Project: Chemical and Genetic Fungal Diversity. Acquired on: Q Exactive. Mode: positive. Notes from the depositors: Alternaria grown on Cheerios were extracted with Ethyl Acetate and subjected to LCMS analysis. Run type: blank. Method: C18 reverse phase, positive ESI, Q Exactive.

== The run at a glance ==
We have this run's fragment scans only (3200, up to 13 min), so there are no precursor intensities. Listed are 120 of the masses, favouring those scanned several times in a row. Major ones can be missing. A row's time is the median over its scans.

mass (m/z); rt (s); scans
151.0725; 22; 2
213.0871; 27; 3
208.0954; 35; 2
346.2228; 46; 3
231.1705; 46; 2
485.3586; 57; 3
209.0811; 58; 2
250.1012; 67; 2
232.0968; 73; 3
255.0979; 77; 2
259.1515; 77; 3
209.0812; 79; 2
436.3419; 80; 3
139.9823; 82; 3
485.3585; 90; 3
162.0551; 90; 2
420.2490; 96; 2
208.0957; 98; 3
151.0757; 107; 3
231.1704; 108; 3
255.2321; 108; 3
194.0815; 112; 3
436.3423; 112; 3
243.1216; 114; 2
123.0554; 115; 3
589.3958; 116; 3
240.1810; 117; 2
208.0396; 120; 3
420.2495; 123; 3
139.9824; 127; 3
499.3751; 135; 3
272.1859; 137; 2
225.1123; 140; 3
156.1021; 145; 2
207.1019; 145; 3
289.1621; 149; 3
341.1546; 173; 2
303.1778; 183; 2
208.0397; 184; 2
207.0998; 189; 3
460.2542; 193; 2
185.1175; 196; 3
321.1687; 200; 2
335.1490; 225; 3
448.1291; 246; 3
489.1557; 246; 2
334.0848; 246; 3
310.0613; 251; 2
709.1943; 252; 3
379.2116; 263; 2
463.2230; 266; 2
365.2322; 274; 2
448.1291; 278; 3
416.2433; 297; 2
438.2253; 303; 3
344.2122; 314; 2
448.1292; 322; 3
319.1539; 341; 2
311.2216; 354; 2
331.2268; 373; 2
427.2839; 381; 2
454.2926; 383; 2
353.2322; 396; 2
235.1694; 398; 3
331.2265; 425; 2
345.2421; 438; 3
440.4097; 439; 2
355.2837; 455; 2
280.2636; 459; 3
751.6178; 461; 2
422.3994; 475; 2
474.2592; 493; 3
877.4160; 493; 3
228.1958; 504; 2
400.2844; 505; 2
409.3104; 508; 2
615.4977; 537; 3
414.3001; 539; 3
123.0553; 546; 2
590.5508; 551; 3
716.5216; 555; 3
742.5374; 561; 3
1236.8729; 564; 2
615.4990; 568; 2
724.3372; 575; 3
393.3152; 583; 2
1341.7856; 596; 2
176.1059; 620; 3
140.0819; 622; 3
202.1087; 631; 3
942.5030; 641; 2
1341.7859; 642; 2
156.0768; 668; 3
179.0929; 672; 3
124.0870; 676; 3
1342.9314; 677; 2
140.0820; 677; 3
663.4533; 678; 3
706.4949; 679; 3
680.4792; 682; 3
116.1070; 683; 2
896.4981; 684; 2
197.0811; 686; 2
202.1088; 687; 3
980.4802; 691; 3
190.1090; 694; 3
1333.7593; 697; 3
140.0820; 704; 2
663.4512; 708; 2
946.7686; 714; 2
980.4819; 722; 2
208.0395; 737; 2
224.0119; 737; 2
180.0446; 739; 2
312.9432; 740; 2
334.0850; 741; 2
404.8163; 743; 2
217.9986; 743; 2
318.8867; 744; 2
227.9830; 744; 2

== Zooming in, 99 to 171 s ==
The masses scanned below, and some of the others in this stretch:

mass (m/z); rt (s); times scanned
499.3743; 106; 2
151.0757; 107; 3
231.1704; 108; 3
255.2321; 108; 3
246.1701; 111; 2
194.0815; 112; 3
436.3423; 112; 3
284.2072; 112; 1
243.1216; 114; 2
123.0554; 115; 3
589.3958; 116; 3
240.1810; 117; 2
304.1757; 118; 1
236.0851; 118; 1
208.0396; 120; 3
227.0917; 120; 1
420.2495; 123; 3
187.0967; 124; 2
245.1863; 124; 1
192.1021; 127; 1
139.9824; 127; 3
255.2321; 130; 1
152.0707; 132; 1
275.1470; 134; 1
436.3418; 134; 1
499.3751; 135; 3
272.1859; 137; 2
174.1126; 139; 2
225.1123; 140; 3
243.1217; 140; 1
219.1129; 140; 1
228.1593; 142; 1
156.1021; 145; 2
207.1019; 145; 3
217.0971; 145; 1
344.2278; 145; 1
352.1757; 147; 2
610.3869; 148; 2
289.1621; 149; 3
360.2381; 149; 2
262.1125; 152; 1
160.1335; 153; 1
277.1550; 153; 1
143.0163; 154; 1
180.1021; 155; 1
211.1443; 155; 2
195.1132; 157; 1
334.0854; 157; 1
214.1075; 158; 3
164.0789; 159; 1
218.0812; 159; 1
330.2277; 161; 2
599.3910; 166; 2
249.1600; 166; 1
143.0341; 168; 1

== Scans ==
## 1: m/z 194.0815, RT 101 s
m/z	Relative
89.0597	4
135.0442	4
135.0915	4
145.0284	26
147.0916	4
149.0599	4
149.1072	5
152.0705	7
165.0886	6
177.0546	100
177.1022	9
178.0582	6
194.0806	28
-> Tentative: Ferulamide (C10H11NO3, [M+H]+), COc1cc(C=CC(N)=O)ccc1O, or a close isomer.
Peak formulas, by exact mass: 145.0284 C9H5O2+ | 149.0599 C9H9O2+ (CH3NO lost) | 152.0705 C8H10NO2+ (C2H2O lost) | 177.0546 C10H9O3+ (NH3 lost) | 194.0806 C10H12NO3+ (precursor)

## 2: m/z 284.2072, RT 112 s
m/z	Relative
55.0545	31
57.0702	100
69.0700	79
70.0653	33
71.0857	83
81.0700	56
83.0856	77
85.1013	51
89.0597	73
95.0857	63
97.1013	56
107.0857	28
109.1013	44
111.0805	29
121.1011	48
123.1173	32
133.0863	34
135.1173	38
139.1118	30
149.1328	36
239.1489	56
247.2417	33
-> Best ion formula, uncertain: C12H30NO6+. Confidence 0.88.
Peak formulas, by exact mass: 55.0545 C4H7+ | 57.0702 C4H9+ | 69.0700 C5H9+ | 71.0857 C5H11+ | 81.0700 C6H9+ | 83.0856 C6H11+ | 85.1013 C6H13+ | 89.0597 C4H9O2+ | 95.0857 C7H11+ | 97.1013 C7H13+ | 107.0857 C8H11+ | 109.1013 C8H13+ | 111.0805 C7H11O+ | 121.1011 C9H13+ | 123.1173 C9H15+ | 133.0863 C6H13O3+ | 135.1173 C10H15+ | 139.1118 C9H15O+ | 149.1328 C11H17+ | 239.1489 C10H23O6+ (C2H7N lost)

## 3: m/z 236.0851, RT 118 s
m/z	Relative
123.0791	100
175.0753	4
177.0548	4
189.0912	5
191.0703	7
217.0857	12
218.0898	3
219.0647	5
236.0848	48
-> Tentative formulas, best first: C11H14N3OS+, score 0.21. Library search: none.

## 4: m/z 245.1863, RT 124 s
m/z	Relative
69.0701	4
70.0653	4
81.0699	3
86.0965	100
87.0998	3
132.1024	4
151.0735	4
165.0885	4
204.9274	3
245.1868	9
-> Ion C12H25N2O3+, likely [M+H]+ of C12H24N2O3; structure open. Confidence 0.94.
Peak formulas, by exact mass: 70.0653 C4H8N+ (C8H17NO3 lost) | 86.0965 C5H12N+ (C7H13NO3 lost) | 132.1024 C6H14NO2+ (C6H11NO lost) | 245.1868 C12H25N2O3+ (precursor)
Chance of each structure for C12H24N2O3 [M+H]+: Isoleucylisoleucine, CCC(C)C(N)C(=O)NC(C(=O)O)C(C)CC 6% | Leucylleucine, CC(C)CC(N)C(=O)NC(CC(C)C)C(=O)O 5% | H-Leu-Ile-OH, CCC(C)C(NC(=O)C(N)CC(C)C)C(=O)O 5% | H-Ile-Leu-OH, CCC(C)C(N)C(=O)NC(CC(C)C)C(=O)O 4% | not listed 80%

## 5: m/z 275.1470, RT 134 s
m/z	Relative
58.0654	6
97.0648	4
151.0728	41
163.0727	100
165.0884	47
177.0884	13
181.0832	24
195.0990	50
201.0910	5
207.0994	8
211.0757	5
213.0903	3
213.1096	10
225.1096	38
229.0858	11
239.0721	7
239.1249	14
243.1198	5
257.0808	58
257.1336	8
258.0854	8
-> Best ion formula, uncertain: C9H19N6O4+. Confidence 0.61.
Peak formulas, by exact mass: 58.0654 C3H8N+ | 163.0727 C6H7N6+ | 165.0884 C6H9N6+ | 177.0884 C7H9N6+ | 181.0832 C6H9N6O+ | 195.0990 C7H11N6O+ | 207.0994 C8H11N6O+ | 213.1096 C7H13N6O2+ (C2H6O2 lost) | 225.1096 C8H13N6O2+ | 239.1249 C9H15N6O2+ (2 H2O lost) | 243.1198 C8H15N6O3+ (CH4O lost)
Chance of each structure for C9H18N6O4 [M+H]+: COCN(CO)c1nc(N)nc(N(CO)COC)n1 (in silico) 9% | COCN(COC)c1nc(N)nc(N(CO)CO)n1 7% | COCNc1nc(NCOC)nc(N(CO)CO)n1 4% | not listed 80%

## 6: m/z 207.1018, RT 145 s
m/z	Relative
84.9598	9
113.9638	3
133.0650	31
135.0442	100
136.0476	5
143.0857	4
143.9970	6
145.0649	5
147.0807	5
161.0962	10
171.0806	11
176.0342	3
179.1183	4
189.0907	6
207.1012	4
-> Composition C12H15O3+; not identified further. Confidence 1.00.
Peak formulas, by exact mass: 133.0650 C9H9O+ (C3H6O2 lost) | 135.0442 C8H7O2+ (C4H8O lost) | 145.0649 C10H9O+ (C2H6O2 lost) | 147.0807 C10H11O+ (C2H4O2 lost) | 161.0962 C11H13O+ (CH2O2 lost) | 171.0806 C12H11O+ (2 H2O lost) | 189.0907 C12H13O2+ (H2O lost) | 207.1012 C12H15O3+ (precursor)

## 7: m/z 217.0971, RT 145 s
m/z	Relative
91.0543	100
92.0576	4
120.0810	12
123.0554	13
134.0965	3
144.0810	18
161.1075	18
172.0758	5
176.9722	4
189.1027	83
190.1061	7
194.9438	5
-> Composition C12H13N2O2+; not identified further. Confidence 0.97.
Peak formulas, by exact mass: 91.0543 C7H7+ (C5H6N2O2 lost) | 120.0810 C8H10N+ (C4H3NO2 lost) | 123.0554 C6H7N2O+ (C6H6O lost) | 144.0810 C10H10N+ (C2H3NO2 lost) | 161.1075 C10H13N2+ (C2O2 lost) | 172.0758 C11H10NO+ (CH3NO lost) | 189.1027 C11H13N2O+ (CO lost)

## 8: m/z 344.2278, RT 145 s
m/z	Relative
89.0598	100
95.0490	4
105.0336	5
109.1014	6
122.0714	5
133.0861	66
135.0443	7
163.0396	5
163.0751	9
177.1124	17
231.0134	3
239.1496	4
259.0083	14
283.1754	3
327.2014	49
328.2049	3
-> heptaethylene glycol, OCCOCCOCCOCCOCCOCCOCCO; C14H30O8, [M+NH4]+. No standard was run. Confidence 0.93.
Peak formulas, by exact mass: 89.0598 C4H9O2+ | 105.0336 C7H5O+ | 109.1014 C8H13+ | 133.0861 C6H13O3+ | 135.0443 C8H7O2+ | 163.0751 C10H11O2+ | 177.1124 C8H17O4+ | 239.1496 C10H23O6+ (C4H11NO2 lost) | 327.2014 C14H31O8+ (NH3 lost)
Chance of each structure for C14H30O8 [M+NH4]+: heptaethylene glycol, OCCOCCOCCOCCOCCOCCOCCO 93% | not listed 7%

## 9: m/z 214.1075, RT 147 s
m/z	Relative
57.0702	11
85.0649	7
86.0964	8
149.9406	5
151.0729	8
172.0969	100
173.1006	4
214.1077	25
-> Composition C10H16NO4+; not identified further. Confidence 1.00.
Peak formulas, by exact mass: 57.0702 C4H9+ (C6H7NO4 lost) | 85.0649 C5H9O+ (C5H7NO3 lost) | 86.0964 C5H12N+ (C5H4O4 lost) | 172.0969 C8H14NO3+ (C2H2O lost) | 214.1077 C10H16NO4+ (precursor)

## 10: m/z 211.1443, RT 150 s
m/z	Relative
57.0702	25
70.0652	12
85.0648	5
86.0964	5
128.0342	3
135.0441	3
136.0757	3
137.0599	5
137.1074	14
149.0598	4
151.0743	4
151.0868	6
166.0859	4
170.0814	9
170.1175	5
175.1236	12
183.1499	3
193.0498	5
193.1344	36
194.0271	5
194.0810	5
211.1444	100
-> Composition C11H19N2O2+; not identified further. Confidence 0.99.
Peak formulas, by exact mass: 57.0702 C4H9+ (C7H10N2O2 lost) | 70.0652 C4H8N+ (C7H11NO2 lost) | 85.0648 C5H9O+ (C6H10N2O lost) | 86.0964 C5H12N+ (C6H7NO2 lost) | 136.0757 C8H10NO+ (C3H9NO lost) | 137.0599 C8H9O2+ (C3H10N2 lost) | 137.1074 C8H13N2+ (C3H6O2 lost) | 151.0868 C8H11N2O+ (C3H8O lost) | 166.0859 C9H12NO2+ (C2H7N lost) | 170.1175 C9H16NO2+ (C2H3N lost) | 175.1236 C11H15N2+ (2 H2O lost) | 183.1499 C10H19N2O+ (CO lost) | 193.1344 C11H17N2O+ (H2O lost) | 211.1444 C11H19N2O2+ (precursor)

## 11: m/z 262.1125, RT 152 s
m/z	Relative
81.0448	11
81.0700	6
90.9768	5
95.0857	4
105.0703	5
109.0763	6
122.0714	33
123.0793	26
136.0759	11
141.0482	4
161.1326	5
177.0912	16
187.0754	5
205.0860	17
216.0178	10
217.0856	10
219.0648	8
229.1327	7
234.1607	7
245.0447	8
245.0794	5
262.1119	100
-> Low-mass fragments fit 122.0714 C6H8N3+, 109.0763 C6H9N2+, 105.0703 C8H9+, 95.0857 C7H11+, 81.0700 C6H9+, 81.0448 C4H5N2+. No confident formula. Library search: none.

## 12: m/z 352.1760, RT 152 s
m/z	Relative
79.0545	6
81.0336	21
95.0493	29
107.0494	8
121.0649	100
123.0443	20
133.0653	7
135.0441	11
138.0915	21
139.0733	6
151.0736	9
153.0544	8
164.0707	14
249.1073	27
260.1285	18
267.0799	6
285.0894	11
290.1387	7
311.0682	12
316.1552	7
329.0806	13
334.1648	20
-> Ion C18H26NO6+, likely [M+H]+ of C18H25NO6; structure open. Confidence 0.90.
Peak formulas, by exact mass: 79.0545 C6H7+ | 81.0336 C5H5O+ | 95.0493 C6H7O+ | 107.0494 C7H7O+ | 121.0649 C8H9O+ | 123.0443 C7H7O2+ | 133.0653 C9H9O+ | 135.0441 C8H7O2+ | 138.0915 C8H12NO+ | 153.0544 C8H9O3+ (C10H17NO3 lost) | 164.0707 C9H10NO2+ (C9H16O4 lost) | 260.1285 C15H18NO3+ (C3H8O3 lost) | 290.1387 C16H20NO4+ (C2H6O2 lost) | 316.1552 C18H22NO4+ (2 H2O lost) | 334.1648 C18H24NO5+ (H2O lost)
Chance of each structure for C18H25NO6 [M+H]+: CC(O)C(O)C(O)C(O)C=CC=CC(=O)NCCc1ccc(O)cc1 (in silico) 21% | not listed 79%

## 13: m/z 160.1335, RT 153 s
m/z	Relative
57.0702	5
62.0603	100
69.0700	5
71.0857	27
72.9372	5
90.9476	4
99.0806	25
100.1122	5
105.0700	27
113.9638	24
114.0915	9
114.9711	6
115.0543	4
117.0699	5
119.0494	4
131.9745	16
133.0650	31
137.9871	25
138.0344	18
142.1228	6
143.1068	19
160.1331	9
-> Composition C8H18NO2+; not identified further. Confidence 1.00.
Peak formulas, by exact mass: 57.0702 C4H9+ (C4H9NO2 lost) | 62.0603 C2H8NO+ (C6H10O lost) | 69.0700 C5H9+ (C3H9NO2 lost) | 71.0857 C5H11+ (C3H7NO2 lost) | 99.0806 C6H11O+ (C2H7NO lost) | 100.1122 C6H14N+ (C2H4O2 lost) | 114.0915 C6H12NO+ (C2H6O lost) | 142.1228 C8H16NO+ (H2O lost) | 143.1068 C8H15O2+ (NH3 lost) | 160.1331 C8H18NO2+ (precursor)

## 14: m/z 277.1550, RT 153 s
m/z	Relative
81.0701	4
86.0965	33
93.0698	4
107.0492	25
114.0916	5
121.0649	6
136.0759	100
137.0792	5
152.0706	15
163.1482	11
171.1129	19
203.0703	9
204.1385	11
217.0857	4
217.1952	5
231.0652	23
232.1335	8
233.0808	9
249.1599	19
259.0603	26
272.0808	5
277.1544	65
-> Composition C15H21N2O3+; not identified further. Confidence 0.96. Likely class: Carboxylic acids and derivatives.
Peak formulas, by exact mass: 81.0701 C6H9+ (C9H12N2O3 lost) | 86.0965 C5H12N+ (C10H9NO3 lost) | 93.0698 C7H9+ (C8H12N2O3 lost) | 107.0492 C7H7O+ (C8H14N2O2 lost) | 114.0916 C6H12NO+ (C9H9NO2 lost) | 121.0649 C8H9O+ (C7H12N2O2 lost) | 136.0759 C8H10NO+ (C7H11NO2 lost) | 152.0706 C8H10NO2+ (C7H11NO lost) | 163.1482 C12H19+ (C3H2N2O3 lost) | 171.1129 C8H15N2O2+ (C7H6O lost) | 203.0703 C12H11O3+ (C3H10N2 lost) | 204.1385 C13H18NO+ (C2H3NO2 lost) | 217.0857 C13H13O3+ (C2H8N2 lost) | 232.1335 C14H18NO2+ (CH3NO lost) | 249.1599 C14H21N2O2+ (CO lost) | 277.1544 C15H21N2O3+ (precursor)

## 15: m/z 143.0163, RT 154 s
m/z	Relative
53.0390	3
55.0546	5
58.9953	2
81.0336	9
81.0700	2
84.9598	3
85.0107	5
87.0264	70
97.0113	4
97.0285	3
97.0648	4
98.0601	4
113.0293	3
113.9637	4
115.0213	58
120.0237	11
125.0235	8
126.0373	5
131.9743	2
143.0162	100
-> Composition C6H7O2S+; not identified further. Confidence 0.93.
Peak formulas, by exact mass: 55.0546 C4H7+ (C2O2S lost) | 81.0336 C5H5O+ (CH2OS lost) | 85.0107 C4H5S+ (C2H2O2 lost) | 87.0264 C4H7S+ (C2O2 lost) | 97.0113 C5H5S+ (CH2O2 lost) | 97.0285 C5H5O2+ (CH2S lost) | 115.0213 C5H7OS+ (CO lost) | 143.0162 C6H7O2S+ (precursor)

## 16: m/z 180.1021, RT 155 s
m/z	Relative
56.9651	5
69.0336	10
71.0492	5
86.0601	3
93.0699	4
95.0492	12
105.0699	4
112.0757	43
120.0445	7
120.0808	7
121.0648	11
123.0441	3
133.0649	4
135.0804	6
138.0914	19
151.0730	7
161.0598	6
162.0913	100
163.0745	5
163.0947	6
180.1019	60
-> Composition C10H14NO2+; not identified further. Confidence 1.00.
Peak formulas, by exact mass: 69.0336 C4H5O+ (C6H9NO lost) | 71.0492 C4H7O+ (C6H7NO lost) | 93.0699 C7H9+ (C3H5NO2 lost) | 95.0492 C6H7O+ (C4H7NO lost) | 112.0757 C6H10NO+ (C4H4O lost) | 120.0445 C7H6NO+ (C3H8O lost) | 120.0808 C8H10N+ (C2H4O2 lost) | 121.0648 C8H9O+ (C2H5NO lost) | 133.0649 C9H9O+ (CH5NO lost) | 135.0804 C9H11O+ (CH3NO lost) | 138.0914 C8H12NO+ (C2H2O lost) | 162.0913 C10H12NO+ (H2O lost) | 163.0745 C10H11O2+ (NH3 lost) | 180.1019 C10H14NO2+ (precursor)

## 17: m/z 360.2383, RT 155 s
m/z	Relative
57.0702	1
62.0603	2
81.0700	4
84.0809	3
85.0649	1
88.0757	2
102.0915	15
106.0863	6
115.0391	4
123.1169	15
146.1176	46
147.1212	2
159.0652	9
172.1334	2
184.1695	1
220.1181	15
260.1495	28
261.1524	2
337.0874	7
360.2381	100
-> Ion C18H34NO6+, likely [M+H]+ of C18H33NO6; structure open. Confidence 0.98.
Peak formulas, by exact mass: 62.0603 C2H8NO+ | 81.0700 C6H9+ | 84.0809 C5H10N+ | 88.0757 C4H10NO+ | 102.0915 C5H12NO+ | 106.0863 C4H12NO2+ | 115.0391 C5H7O3+ | 123.1169 C9H15+ | 146.1176 C7H16NO2+ | 159.0652 C7H11O4+ | 172.1334 C9H18NO2+ (C9H16O4 lost) | 220.1181 C9H18NO5+ (C9H16O lost) | 260.1495 C12H22NO5+ (C6H12O lost) | 360.2381 C18H34NO6+ (precursor)
Chance of each structure for C18H33NO6 [M+H]+: COC(=O)CCC(=O)OCCOCCN1C(C)(C)CC(O)CC1(C)C (in silico) 13% | COC(=O)CCC(=O)OC1CC(C)(C)N(OCC(C)(C)O)C(C)(C)C1 7% | not listed 80%

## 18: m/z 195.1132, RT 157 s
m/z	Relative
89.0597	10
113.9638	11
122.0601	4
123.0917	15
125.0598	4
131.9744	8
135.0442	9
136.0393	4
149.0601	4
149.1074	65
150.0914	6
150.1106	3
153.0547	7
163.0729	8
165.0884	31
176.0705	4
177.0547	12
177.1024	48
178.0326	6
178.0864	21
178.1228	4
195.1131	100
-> Composition C10H15N2O2+; not identified further. Confidence 0.99.
Peak formulas, by exact mass: 122.0601 C7H8NO+ (C3H7NO lost) | 123.0917 C7H11N2+ (C3H4O2 lost) | 125.0598 C7H9O2+ (C3H6N2 lost) | 135.0442 C8H7O2+ (C2H8N2 lost) | 136.0393 C7H6NO2+ (C3H9N lost) | 149.0601 C9H9O2+ (CH6N2 lost) | 149.1074 C9H13N2+ (CH2O2 lost) | 150.0914 C9H12NO+ (CH3NO lost) | 177.1024 C10H13N2O+ (H2O lost) | 178.0864 C10H12NO2+ (NH3 lost) | 195.1131 C10H15N2O2+ (precursor)
Chance of each structure for C10H14N2O2 [M+H]+: 3-ethyl-4-(1H-imidazol-5-ylmethyl)oxolan-2-one, CCC1C(=O)OCC1Cc1cnc[nH]1 11% | Laccarin, CC(O)=C1C(O)=NC2C1=NCCC2C 7% | 3-(4,5,6,7-tetrahydro-1H-benzimidazol-2-yl)propanoic acid, O=C(O)CCc1nc2c([nH]1)CCCC2 4% | not listed 78%

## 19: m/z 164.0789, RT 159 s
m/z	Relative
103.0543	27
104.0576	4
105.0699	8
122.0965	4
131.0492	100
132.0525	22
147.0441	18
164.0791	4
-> No confident formula. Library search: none.

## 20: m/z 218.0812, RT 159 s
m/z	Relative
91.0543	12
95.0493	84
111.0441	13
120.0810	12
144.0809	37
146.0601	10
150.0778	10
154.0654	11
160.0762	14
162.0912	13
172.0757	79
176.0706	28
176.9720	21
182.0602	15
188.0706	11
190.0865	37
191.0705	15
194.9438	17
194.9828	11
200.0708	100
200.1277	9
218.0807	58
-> Composition C12H12NO3+; not identified further. Confidence 0.99.
Peak formulas, by exact mass: 91.0543 C7H7+ (C5H5NO3 lost) | 95.0493 C6H7O+ (C6H5NO2 lost) | 111.0441 C6H7O2+ (C6H5NO lost) | 120.0810 C8H10N+ (C4H2O3 lost) | 144.0809 C10H10N+ (C2H2O3 lost) | 146.0601 C9H8NO+ (C3H4O2 lost) | 154.0654 C11H8N+ (CH2O2 + H2O lost) | 160.0762 C10H10NO+ (C2H2O2 lost) | 162.0912 C10H12NO+ (C2O2 lost) | 172.0757 C11H10NO+ (CH2O2 lost) | 176.0706 C10H10NO2+ (C2H2O lost) | 182.0602 C12H8NO+ (2 H2O lost) | 188.0706 C11H10NO2+ (CH2O lost) | 190.0865 C11H12NO2+ (CO lost) | 191.0705 C11H11O3+ (HCN lost) | 200.0708 C12H10NO2+ (H2O lost) | 218.0807 C12H12NO3+ (precursor)

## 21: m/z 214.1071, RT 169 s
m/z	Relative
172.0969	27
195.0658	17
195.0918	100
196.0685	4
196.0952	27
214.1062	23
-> Best ion formula, uncertain: C10H16NO4+.

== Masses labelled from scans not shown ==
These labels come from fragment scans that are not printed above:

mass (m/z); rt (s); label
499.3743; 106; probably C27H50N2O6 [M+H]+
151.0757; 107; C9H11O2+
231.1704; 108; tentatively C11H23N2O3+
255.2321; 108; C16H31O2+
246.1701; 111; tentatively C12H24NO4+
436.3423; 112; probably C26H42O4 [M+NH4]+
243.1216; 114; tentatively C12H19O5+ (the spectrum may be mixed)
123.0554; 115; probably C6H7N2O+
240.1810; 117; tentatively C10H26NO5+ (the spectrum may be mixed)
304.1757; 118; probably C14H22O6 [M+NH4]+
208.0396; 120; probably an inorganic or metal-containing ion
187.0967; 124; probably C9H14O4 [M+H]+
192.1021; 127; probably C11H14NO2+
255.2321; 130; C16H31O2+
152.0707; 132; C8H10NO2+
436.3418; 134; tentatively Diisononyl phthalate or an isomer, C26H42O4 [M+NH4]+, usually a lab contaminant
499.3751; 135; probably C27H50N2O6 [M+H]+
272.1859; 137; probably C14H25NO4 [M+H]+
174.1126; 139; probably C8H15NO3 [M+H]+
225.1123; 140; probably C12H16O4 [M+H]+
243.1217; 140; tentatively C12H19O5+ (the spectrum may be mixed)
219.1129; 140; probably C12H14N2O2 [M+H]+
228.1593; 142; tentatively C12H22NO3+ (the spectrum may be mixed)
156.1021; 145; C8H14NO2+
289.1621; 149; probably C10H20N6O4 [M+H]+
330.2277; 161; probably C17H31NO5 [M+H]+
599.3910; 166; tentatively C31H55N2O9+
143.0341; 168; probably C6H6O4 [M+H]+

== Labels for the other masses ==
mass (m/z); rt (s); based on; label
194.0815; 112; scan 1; tentatively Ferulamide or an isomer, C10H11NO3 [M+H]+
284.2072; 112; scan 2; tentatively C12H30NO6+
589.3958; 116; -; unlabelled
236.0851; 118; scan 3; unlabelled
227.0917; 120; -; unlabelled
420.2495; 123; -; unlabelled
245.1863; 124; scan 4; probably C12H24N2O3 [M+H]+
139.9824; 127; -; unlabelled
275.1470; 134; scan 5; tentatively C9H19N6O4+
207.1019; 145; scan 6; C12H15O3+
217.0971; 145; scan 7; C12H13N2O2+
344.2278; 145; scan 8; heptaethylene glycol, C14H30O8 [M+NH4]+, usually a lab contaminant
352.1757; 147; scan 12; probably C18H25NO6 [M+H]+
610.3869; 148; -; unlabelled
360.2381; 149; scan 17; probably C18H33NO6 [M+H]+
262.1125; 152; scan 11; unlabelled
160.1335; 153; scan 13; C8H18NO2+
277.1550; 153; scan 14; C15H21N2O3+
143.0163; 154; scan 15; C6H7O2S+
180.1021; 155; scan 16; C10H14NO2+
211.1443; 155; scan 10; C11H19N2O2+
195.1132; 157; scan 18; C10H15N2O2+
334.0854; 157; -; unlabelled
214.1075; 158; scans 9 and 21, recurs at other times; C10H16NO4+ (perhaps background, or a peak's tail)
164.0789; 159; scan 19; unlabelled
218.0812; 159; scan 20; C12H12NO3+
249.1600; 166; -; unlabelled